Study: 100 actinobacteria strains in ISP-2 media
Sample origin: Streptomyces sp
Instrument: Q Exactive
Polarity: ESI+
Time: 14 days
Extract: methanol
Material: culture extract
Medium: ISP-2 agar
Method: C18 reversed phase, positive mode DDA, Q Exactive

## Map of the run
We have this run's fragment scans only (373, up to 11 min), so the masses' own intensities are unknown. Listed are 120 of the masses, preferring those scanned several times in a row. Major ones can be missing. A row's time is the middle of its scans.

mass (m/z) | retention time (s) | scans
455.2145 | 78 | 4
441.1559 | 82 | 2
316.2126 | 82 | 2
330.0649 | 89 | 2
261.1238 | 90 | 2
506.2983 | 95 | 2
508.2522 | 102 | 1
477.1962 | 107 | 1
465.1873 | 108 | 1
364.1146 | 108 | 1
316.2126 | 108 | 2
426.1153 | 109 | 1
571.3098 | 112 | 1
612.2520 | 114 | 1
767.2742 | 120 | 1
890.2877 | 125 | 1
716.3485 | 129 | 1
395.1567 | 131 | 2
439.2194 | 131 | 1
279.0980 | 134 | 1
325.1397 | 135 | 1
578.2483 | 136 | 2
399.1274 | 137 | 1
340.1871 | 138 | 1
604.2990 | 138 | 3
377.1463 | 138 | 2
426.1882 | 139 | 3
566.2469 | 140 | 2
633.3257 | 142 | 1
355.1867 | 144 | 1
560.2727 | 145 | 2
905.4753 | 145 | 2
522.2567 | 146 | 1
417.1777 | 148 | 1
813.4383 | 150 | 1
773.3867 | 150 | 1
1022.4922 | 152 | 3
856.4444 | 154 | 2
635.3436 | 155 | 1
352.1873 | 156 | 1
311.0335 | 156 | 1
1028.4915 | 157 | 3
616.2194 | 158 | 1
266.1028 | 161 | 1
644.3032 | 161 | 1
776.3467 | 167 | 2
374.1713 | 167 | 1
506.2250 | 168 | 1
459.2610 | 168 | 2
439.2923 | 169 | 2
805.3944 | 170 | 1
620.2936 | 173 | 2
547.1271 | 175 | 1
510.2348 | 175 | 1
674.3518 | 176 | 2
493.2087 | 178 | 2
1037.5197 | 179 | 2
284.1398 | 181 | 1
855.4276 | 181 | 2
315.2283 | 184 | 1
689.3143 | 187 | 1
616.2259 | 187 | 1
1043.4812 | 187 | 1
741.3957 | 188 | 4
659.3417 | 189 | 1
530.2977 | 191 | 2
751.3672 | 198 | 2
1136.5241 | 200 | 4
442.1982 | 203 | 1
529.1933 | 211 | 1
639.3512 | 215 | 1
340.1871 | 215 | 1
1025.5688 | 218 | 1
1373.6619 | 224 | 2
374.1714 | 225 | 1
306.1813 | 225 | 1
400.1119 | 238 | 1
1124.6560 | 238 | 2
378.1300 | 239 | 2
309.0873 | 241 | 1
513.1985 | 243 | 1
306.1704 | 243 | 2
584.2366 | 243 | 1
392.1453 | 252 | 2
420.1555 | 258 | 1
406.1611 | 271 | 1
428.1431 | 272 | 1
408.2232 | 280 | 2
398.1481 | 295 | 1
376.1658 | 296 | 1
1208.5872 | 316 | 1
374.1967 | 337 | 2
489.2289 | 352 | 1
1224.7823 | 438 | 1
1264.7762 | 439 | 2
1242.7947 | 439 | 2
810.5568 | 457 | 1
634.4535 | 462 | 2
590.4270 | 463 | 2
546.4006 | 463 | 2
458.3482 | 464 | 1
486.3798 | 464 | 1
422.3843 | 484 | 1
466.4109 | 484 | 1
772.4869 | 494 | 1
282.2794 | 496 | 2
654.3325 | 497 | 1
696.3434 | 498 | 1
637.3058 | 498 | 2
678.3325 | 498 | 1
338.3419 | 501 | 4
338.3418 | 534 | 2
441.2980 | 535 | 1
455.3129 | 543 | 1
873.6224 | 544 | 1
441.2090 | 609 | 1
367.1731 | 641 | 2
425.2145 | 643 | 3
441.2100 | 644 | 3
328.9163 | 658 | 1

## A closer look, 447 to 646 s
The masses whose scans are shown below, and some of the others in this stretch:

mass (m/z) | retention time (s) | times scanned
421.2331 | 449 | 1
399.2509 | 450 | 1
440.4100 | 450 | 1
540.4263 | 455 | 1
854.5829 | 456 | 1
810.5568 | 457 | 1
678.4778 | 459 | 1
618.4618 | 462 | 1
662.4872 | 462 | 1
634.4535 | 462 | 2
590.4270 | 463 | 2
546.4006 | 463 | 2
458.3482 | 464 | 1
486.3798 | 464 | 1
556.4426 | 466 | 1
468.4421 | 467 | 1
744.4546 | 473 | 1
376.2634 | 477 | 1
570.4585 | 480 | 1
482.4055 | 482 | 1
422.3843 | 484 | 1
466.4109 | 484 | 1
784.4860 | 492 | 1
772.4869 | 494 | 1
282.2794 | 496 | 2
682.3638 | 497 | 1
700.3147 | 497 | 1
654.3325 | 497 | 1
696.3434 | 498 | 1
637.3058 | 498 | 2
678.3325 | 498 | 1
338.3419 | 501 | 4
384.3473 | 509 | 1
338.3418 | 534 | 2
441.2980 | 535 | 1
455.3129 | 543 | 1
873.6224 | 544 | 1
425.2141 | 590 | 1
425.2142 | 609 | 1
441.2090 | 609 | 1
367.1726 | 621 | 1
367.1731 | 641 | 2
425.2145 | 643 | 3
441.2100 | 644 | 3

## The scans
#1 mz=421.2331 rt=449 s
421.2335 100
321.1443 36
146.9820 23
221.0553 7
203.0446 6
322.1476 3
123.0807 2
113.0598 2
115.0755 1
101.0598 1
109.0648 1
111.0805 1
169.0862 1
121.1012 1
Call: Ion C18H39NaO7P+, likely [M+Na]+ of C18H39O7P; structure open. Confidence 0.99.
Chance of each structure for C18H39O7P [M+Na]+: Tri(butoxyethyl)phosphate, CCCCOCCOP(=O)(OCCOCCCC)OCCOCCCC, p=0.17; none of these, p=0.83
Peak assignments: 421.2335 = precursor; 321.1443 = C12H27NaO6P+; 221.0553 = C6H15NaO5P+; 203.0446 = C6H13NaO4P+; 146.9820 = C2H5NaO4P+; 123.0807 = C8H11O+; 113.0598 = C6H9O2+

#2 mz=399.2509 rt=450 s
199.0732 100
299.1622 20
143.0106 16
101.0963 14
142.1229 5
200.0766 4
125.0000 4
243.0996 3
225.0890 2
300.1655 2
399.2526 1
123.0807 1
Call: Comes out with scan 1, and together they fit one molecule, C18H39O7P, as [M+Na]+ there and [M+H]+ here. C18H39O7P, seen as [M+H]+. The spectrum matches Tri(butoxyethyl)phosphate, CCCCOCCOP(=O)(OCCOCCCC)OCCOCCCC (MSI level 2). Stereochemistry is not determined.
Peak assignments: 399.2526 = precursor; 299.1622 = C12H28O6P+ (*OP(=O)(OCCOCCCC)OCCOCCCC); 243.0996 = C8H20O6P+; 225.0890 = C8H18O5P+; 199.0732 = C6H16O5P+; 143.0106 = C2H8O5P+; 125.0000 = C2H6O4P+

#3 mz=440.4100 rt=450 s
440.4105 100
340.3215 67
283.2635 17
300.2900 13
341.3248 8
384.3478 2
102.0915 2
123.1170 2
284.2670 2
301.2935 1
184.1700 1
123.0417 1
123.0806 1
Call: Ion C27H54NO3+, likely [M+H]+ of C27H53NO3; structure open. Confidence 0.93.
Chance of each structure for C27H53NO3 [M+H]+: CCCCCCCCCCCCCCCC(=O)OCCN1C(C)(C)CC(O)CC1(C)C (in silico), p=0.20; none of these, p=0.80
Peak assignments: 440.4105 = precursor; 340.3215 = C21H42NO2+; 300.2900 = C18H38NO2+; 283.2635 = C18H35O2+

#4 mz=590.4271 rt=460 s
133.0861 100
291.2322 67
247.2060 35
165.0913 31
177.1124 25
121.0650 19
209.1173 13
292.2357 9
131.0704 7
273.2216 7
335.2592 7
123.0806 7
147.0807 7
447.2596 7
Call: Tentatively CCCCCCCCCc1ccc(OCCOCCOCCOCCOCCOCCOCCOCCO)cc1 or a related isomer (C31H56O9, [M+NH4]+). Confidence 0.52.
Chance of each structure for C31H56O9 [M+NH4]+: CCCCCCCCCc1ccc(OCCOCCOCCOCCOCCOCCOCCOCCO)cc1, p=0.32; CCCCCCC(C)(C)c1ccc(OCCOCCOCCOCCOCCOCCOCCOCCO)cc1, p=0.06; CCC(C)CCC(CC)c1ccc(OCCOCCOCCOCCOCCOCCOCCOCCO)cc1, p=0.04; CCCCC(CCCC)c1ccc(OCCOCCOCCOCCOCCOCCOCCOCCO)cc1, p=0.04; CCCCCC(C)(CC)c1ccc(OCCOCCOCCOCCOCCOCCOCCOCCO)cc1, p=0.03; none of these, p=0.51
Peak assignments: 447.2596 = C22H39O9+; 291.2322 = C19H31O2+; 273.2216 = C19H29O+; 247.2060 = C17H27O+; 209.1173 = C12H17O3+; 165.0913 = C10H13O2+; 147.0807 = C10H11O+; 131.0704 = C6H11O3+; 123.0806 = C8H11O+; 121.0650 = C8H9O+

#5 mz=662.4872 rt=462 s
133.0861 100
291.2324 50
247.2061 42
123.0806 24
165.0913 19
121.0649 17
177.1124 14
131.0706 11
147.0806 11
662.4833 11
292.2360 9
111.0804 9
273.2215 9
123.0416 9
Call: By mass alone: 133.0861 C6H13O3+, 131.0706 C6H11O3+, 123.0806 C8H11O+, 121.0649 C8H9O+. Commonly read as 133.0861 (polyethylene glycol unit), though other structures fit.

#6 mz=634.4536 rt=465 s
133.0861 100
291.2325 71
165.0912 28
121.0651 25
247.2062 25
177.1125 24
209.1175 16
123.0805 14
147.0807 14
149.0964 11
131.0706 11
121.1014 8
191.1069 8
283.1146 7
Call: [M+NH4]+ of C33H60O10; best candidate, uncertain: Nonoxynol-9, CCCCCCCCCc1ccc(OCCOCCOCCOCCOCCOCCOCCOCCOCCO)cc1. Confidence 0.63.
Chance of each structure for C33H60O10 [M+NH4]+: Nonoxynol-9, CCCCCCCCCc1ccc(OCCOCCOCCOCCOCCOCCOCCOCCOCCO)cc1, p=0.63; CCC(C)CC(C)(CC)c1ccc(OCCOCCOCCOCCOCCOCCOCCOCCOCCO)cc1, p=0.06; CCC(C)CCC(CC)c1ccc(OCCOCCOCCOCCOCCOCCOCCOCCOCCO)cc1, p=0.05; CCCCCCC(C)(C)c1ccc(OCCOCCOCCOCCOCCOCCOCCOCCOCCO)cc1, p=0.04; none of these, p=0.22
Peak assignments: 291.2325 = C19H31O2+; 247.2062 = C17H27O+; 209.1175 = C12H17O3+; 191.1069 = C12H15O2+; 177.1125 = C8H17O4+; 165.0912 = C10H13O2+; 149.0964 = C10H13O+; 147.0807 = C10H11O+; 133.0861 = C6H13O3+; 131.0706 = C6H11O3+; 123.0805 = C8H11O+; 121.1014 = C9H13+; 121.0651 = C8H9O+

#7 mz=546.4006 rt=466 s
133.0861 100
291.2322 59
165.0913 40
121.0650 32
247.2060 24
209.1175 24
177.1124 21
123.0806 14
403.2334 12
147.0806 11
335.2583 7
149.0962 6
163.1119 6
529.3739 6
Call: Tentatively CCCCCCCCCc1ccc(OCCOCCOCCOCCOCCOCCOCCO)cc1 or a related isomer (C29H52O8, [M+NH4]+). Confidence 0.51.
Chance of each structure for C29H52O8 [M+NH4]+: CCCCCCCCCc1ccc(OCCOCCOCCOCCOCCOCCOCCO)cc1, p=0.21; CCCCCCC(C)(C)c1ccc(OCCOCCOCCOCCOCCOCCOCCO)cc1, p=0.17; none of these, p=0.62
Peak assignments: 529.3739 = C29H53O8+ (NH3 lost); 403.2334 = C20H35O8+; 291.2322 = C19H31O2+; 247.2060 = C17H27O+; 209.1175 = C12H17O3+; 165.0913 = C10H13O2+; 163.1119 = C11H15O+; 149.0962 = C10H13O+; 147.0806 = C10H11O+; 123.0806 = C8H11O+; 121.0650 = C8H9O+

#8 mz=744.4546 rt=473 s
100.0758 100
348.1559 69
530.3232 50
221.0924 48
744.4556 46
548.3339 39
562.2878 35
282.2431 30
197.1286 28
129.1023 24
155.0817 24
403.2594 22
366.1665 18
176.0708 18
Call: Ion C39H62N5O9+, likely [M+H]+ of C39H61N5O9; structure open. Confidence 0.78.
Chance of each structure for C39H61N5O9 [M+H]+: CCCCCCCCCCCC(=O)N(O)CCCCC(NC(=O)C1(C)COC(c2ccccc2O)=N1)C(=O)OC(C)CC(=O)NC1CCCCNC1=O (in silico), p=0.10; none of these, p=0.90
Peak assignments: 744.4556 = precursor; 562.2878 = C27H40N5O8+; 548.3339 = C29H46N3O7+; 530.3232 = C29H44N3O6+; 403.2594 = C23H35N2O4+; 366.1665 = C17H24N3O6+; 348.1559 = C17H22N3O5+; 282.2431 = C17H32NO2+; 221.0924 = C11H13N2O3+; 197.1286 = C10H17N2O2+; 176.0708 = C10H10NO2+; 155.0817 = C7H11N2O2+; 129.1023 = C6H13N2O+; 100.0758 = C5H10NO+

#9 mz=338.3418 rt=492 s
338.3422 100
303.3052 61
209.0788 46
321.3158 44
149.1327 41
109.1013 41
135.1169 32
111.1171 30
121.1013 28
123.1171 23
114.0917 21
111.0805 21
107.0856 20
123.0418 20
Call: A weak lead: FA 22:1 amide, C22H43NO, [M+H]+. Confidence 0.63.
Peak assignments: 338.3422 = precursor; 321.3158 = C22H41O+ (NH3 lost); 303.3052 = C22H39+ (H2O + NH3 lost); 149.1327 = C11H17+; 135.1169 = C10H15+; 123.1171 = C9H15+; 121.1013 = C9H13+; 114.0917 = C6H12NO+; 111.1171 = C8H15+; 111.0805 = C7H11O+; 109.1013 = C8H13+; 107.0856 = C8H11+

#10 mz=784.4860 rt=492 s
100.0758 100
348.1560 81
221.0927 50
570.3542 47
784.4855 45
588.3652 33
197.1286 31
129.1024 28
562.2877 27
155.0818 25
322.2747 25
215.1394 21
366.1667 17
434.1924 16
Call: Tentative composition C42H66N5O9+. Confidence 0.63.
Peak assignments: 784.4855 = precursor; 570.3542 = C32H48N3O6+; 562.2877 = C27H40N5O8+; 434.1924 = C21H28N3O7+; 366.1667 = C17H24N3O6+; 348.1560 = C17H22N3O5+; 322.2747 = C20H36NO2+; 221.0927 = C11H13N2O3+; 215.1394 = C10H19N2O3+; 197.1286 = C10H17N2O2+; 155.0818 = C7H11N2O2+; 129.1024 = C6H13N2O+; 100.0758 = C5H10NO+

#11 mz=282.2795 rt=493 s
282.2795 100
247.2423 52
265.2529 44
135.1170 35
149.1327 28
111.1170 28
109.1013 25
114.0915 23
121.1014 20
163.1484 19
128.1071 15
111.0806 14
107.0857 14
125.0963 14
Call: A weak lead: FA 18:1 amide, C18H35NO, [M+H]+. Confidence 0.52.
Peak assignments: 282.2795 = precursor; 265.2529 = C18H33O+ (NH3 lost); 247.2423 = C18H31+ (H2O + NH3 lost); 149.1327 = C11H17+; 135.1170 = C10H15+; 128.1071 = C7H14NO+; 125.0963 = C8H13O+; 121.1014 = C9H13+; 114.0915 = C6H12NO+; 111.1170 = C8H15+; 111.0806 = C7H11O+; 109.1013 = C8H13+; 107.0857 = C8H11+

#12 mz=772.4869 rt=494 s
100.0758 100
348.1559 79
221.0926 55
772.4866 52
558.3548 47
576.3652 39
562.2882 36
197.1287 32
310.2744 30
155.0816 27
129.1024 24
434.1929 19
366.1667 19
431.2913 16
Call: Tentative composition C41H66N5O9+. Confidence 0.68.
Chance of each structure for C41H65N5O9 [M+H]+: CCCCCCCCCCCCCC(=O)N(O)CCCCC(NC(=O)C1(C)COC(c2ccccc2O)=N1)C(=O)OC(C)CC(=O)NC1CCCCNC1=O (in silico), p=0.14; none of these, p=0.86
Peak assignments: 772.4866 = precursor; 562.2882 = C27H40N5O8+; 558.3548 = C31H48N3O6+; 434.1929 = C21H28N3O7+; 431.2913 = C25H39N2O4+; 366.1667 = C17H24N3O6+; 348.1559 = C17H22N3O5+; 310.2744 = C19H36NO2+; 221.0926 = C11H13N2O3+; 197.1287 = C10H17N2O2+; 155.0816 = C7H11N2O2+; 129.1024 = C6H13N2O+; 100.0758 = C5H10NO+

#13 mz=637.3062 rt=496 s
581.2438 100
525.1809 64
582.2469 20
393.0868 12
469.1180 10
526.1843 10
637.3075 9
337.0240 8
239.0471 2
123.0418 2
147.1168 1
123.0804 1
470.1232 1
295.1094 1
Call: Tentative composition C33H51O8P2+. Confidence 0.58.
Chance of each structure for C33H50O8P2 [M+H]+: CC(C)(C)c1ccc(OP2(=O)OCC3(CO2)COP(=O)(Oc2ccc(C(C)(C)C)cc2C(C)(C)C)OC3)c(C(C)(C)C)c1, p=0.47; none of these, p=0.53
Peak assignments: 637.3075 = precursor; 581.2438 = C29H43O8P2+ (C4H8 lost); 525.1809 = C25H35O8P2+; 469.1180 = C21H27O8P2+; 393.0868 = C15H23O8P2+; 337.0240 = C11H15O8P2+

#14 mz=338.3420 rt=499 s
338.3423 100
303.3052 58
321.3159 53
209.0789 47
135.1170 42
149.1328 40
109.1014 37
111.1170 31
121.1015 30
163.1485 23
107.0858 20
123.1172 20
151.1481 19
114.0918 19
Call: A weak lead: FA 22:1 amide, C22H43NO, [M+H]+. Confidence 0.59.
Peak assignments: 338.3423 = precursor; 321.3159 = C22H41O+ (NH3 lost); 303.3052 = C22H39+ (H2O + NH3 lost); 163.1485 = C12H19+; 151.1481 = C11H19+; 149.1328 = C11H17+; 135.1170 = C10H15+; 123.1172 = C9H15+; 121.1015 = C9H13+; 114.0918 = C6H12NO+; 111.1170 = C8H15+; 109.1014 = C8H13+; 107.0858 = C8H11+

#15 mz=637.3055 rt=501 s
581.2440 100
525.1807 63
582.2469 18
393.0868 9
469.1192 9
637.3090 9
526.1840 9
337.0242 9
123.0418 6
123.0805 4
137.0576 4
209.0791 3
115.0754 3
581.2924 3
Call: Neutral losses: C4H8 to 581.2440. Ranked ion formulas (unconfirmed): C27H50NaO15+, score 0.21.

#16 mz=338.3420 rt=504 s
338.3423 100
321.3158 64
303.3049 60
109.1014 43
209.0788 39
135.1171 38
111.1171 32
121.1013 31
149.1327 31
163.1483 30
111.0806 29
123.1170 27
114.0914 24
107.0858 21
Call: Tentative: FA 22:1 amide (C22H43NO, [M+H]+). The chain is known only by its carbons and double bonds. Class: fatty acid amide.
Peak assignments: 338.3423 = precursor; 321.3158 = C22H41O+ (NH3 lost); 303.3049 = C22H39+ (H2O + NH3 lost); 163.1483 = C12H19+; 149.1327 = C11H17+; 135.1171 = C10H15+; 123.1170 = C9H15+; 121.1013 = C9H13+; 114.0914 = C6H12NO+; 111.1171 = C8H15+; 109.1014 = C8H13+; 107.0858 = C8H11+

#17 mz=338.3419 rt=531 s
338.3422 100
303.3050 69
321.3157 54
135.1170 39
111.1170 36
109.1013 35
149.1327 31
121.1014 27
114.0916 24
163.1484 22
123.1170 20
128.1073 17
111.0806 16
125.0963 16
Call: Ion C22H44NO+, likely [M+H]+ of C22H43NO; structure open. Confidence 0.95. Class: Fatty Acyls.
Peak assignments: 338.3422 = precursor; 321.3157 = C22H41O+ (NH3 lost); 303.3050 = C22H39+ (H2O + NH3 lost); 163.1484 = C12H19+; 149.1327 = C11H17+; 135.1170 = C10H15+; 128.1073 = C7H14NO+; 125.0963 = C8H13O+; 123.1170 = C9H15+; 121.1014 = C9H13+; 114.0916 = C6H12NO+; 111.1170 = C8H15+; 111.0806 = C7H11O+; 109.1013 = C8H13+

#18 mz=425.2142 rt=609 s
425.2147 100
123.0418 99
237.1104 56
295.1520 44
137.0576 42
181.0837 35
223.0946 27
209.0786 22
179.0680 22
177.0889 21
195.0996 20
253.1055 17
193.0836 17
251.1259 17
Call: Ion C20H34NaO8+, likely [M+Na]+ of C20H34O8; structure open. Confidence 0.91.
Peak assignments: 425.2147 = precursor; 295.1520 = C14H24NaO5+; 253.1055 = C11H18NaO5+; 251.1259 = C12H20NaO4+; 237.1104 = C11H18NaO4+; 223.0946 = C10H16NaO4+; 209.0786 = C9H14NaO4+; 195.0996 = C9H16NaO3+; 193.0836 = C9H14NaO3+; 181.0837 = C8H14NaO3+; 179.0680 = C8H12NaO3+; 177.0889 = C9H14NaO2+; 137.0576 = C6H10NaO2+; 123.0418 = C5H8NaO2+

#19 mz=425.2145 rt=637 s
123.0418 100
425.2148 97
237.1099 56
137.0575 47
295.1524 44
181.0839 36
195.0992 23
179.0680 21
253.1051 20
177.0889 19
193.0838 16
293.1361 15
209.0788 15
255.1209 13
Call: Ion C20H34NaO8+, likely [M+Na]+ of C20H34O8; structure open. Confidence 0.91.
Peak assignments: 425.2148 = precursor; 293.1361 = C14H22NaO5+; 255.1209 = C11H20NaO5+; 253.1051 = C11H18NaO5+; 237.1099 = C11H18NaO4+; 209.0788 = C9H14NaO4+; 195.0992 = C9H16NaO3+; 193.0838 = C9H14NaO3+; 181.0839 = C8H14NaO3+; 179.0680 = C8H12NaO3+; 177.0889 = C9H14NaO2+; 137.0575 = C6H10NaO2+; 123.0418 = C5H8NaO2+

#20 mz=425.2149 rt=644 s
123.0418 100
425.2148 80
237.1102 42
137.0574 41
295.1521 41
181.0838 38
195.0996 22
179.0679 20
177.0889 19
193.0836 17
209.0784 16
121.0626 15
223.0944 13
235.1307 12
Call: Ion C20H34NaO8+, likely [M+Na]+ of C20H34O8; structure open. Confidence 0.91.
Peak assignments: 425.2148 = precursor; 295.1521 = C14H24NaO5+; 237.1102 = C11H18NaO4+; 235.1307 = C12H20NaO3+; 223.0944 = C10H16NaO4+; 209.0784 = C9H14NaO4+; 195.0996 = C9H16NaO3+; 193.0836 = C9H14NaO3+; 181.0838 = C8H14NaO3+; 179.0679 = C8H12NaO3+; 177.0889 = C9H14NaO2+; 137.0574 = C6H10NaO2+; 123.0418 = C5H8NaO2+; 121.0626 = C6H10NaO+

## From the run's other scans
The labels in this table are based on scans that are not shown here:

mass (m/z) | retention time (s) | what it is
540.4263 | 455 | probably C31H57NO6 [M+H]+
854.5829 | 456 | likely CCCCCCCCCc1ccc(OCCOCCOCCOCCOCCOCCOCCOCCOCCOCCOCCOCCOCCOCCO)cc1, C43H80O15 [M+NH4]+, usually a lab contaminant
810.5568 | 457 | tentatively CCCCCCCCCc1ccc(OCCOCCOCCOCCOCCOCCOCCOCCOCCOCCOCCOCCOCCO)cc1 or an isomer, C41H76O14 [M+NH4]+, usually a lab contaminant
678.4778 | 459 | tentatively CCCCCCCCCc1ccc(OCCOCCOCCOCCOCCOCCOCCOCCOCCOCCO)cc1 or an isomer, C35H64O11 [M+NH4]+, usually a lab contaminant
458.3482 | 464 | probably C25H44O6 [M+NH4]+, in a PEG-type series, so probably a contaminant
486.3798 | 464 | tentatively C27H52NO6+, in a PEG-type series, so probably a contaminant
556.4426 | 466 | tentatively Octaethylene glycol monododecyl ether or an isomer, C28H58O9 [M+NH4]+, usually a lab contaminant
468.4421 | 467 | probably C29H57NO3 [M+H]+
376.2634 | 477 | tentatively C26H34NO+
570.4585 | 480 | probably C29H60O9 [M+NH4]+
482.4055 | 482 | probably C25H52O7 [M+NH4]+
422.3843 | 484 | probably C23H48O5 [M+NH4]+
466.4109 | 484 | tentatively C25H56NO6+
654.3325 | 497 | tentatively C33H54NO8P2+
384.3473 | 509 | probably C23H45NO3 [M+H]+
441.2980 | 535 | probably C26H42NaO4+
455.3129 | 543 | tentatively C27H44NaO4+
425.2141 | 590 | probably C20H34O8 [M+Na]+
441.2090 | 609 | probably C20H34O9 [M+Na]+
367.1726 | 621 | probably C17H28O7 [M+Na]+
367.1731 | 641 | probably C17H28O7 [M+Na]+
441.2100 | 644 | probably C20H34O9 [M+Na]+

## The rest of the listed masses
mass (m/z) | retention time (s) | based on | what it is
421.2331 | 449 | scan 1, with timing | probably [M+Na]+ of the molecule that gives 399.2509 (putatively Tri(butoxyethyl)phosphate), usually a lab contaminant
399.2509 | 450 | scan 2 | putatively Tri(butoxyethyl)phosphate, C18H39O7P [M+H]+, usually a lab contaminant
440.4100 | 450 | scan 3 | probably C27H53NO3 [M+H]+
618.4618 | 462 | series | likely a PEG-type polymer or detergent, one of a series 44.026 Da apart in neutral mass
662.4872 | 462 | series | likely a PEG-type polymer or detergent, one of a series 44.026 Da apart in neutral mass
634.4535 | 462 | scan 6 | tentatively Nonoxynol-9, C33H60O10 [M+NH4]+, usually a lab contaminant
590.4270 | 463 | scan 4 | tentatively CCCCCCCCCc1ccc(OCCOCCOCCOCCOCCOCCOCCOCCO)cc1 or an isomer, C31H56O9 [M+NH4]+, usually a lab contaminant
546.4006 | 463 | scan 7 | tentatively CCCCCCCCCc1ccc(OCCOCCOCCOCCOCCOCCOCCO)cc1 or an isomer, C29H52O8 [M+NH4]+, usually a lab contaminant
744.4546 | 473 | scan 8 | probably C39H61N5O9 [M+H]+
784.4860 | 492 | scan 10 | tentatively C42H66N5O9+
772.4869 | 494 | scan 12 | tentatively C41H66N5O9+
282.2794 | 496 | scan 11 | tentatively FA 18:1 amide, C18H35NO [M+H]+, usually a lab contaminant
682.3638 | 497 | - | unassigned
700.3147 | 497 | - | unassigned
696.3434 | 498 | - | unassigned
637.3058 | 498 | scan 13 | tentatively C33H51O8P2+
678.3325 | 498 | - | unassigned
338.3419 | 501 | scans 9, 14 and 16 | tentatively FA 22:1 amide, C22H43NO [M+H]+, usually a lab contaminant
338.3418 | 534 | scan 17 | probably C22H43NO [M+H]+
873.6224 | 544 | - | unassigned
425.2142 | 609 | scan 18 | probably C20H34O8 [M+Na]+
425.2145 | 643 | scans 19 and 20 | probably C20H34O8 [M+Na]+

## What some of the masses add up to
- At 450 s, 2 masses probably come from one molecule, putatively Tri(butoxyethyl)phosphate (C18H39O7P), usually a lab contaminant: 399.2509 [M+H]+ and 421.2331 [M+Na]+.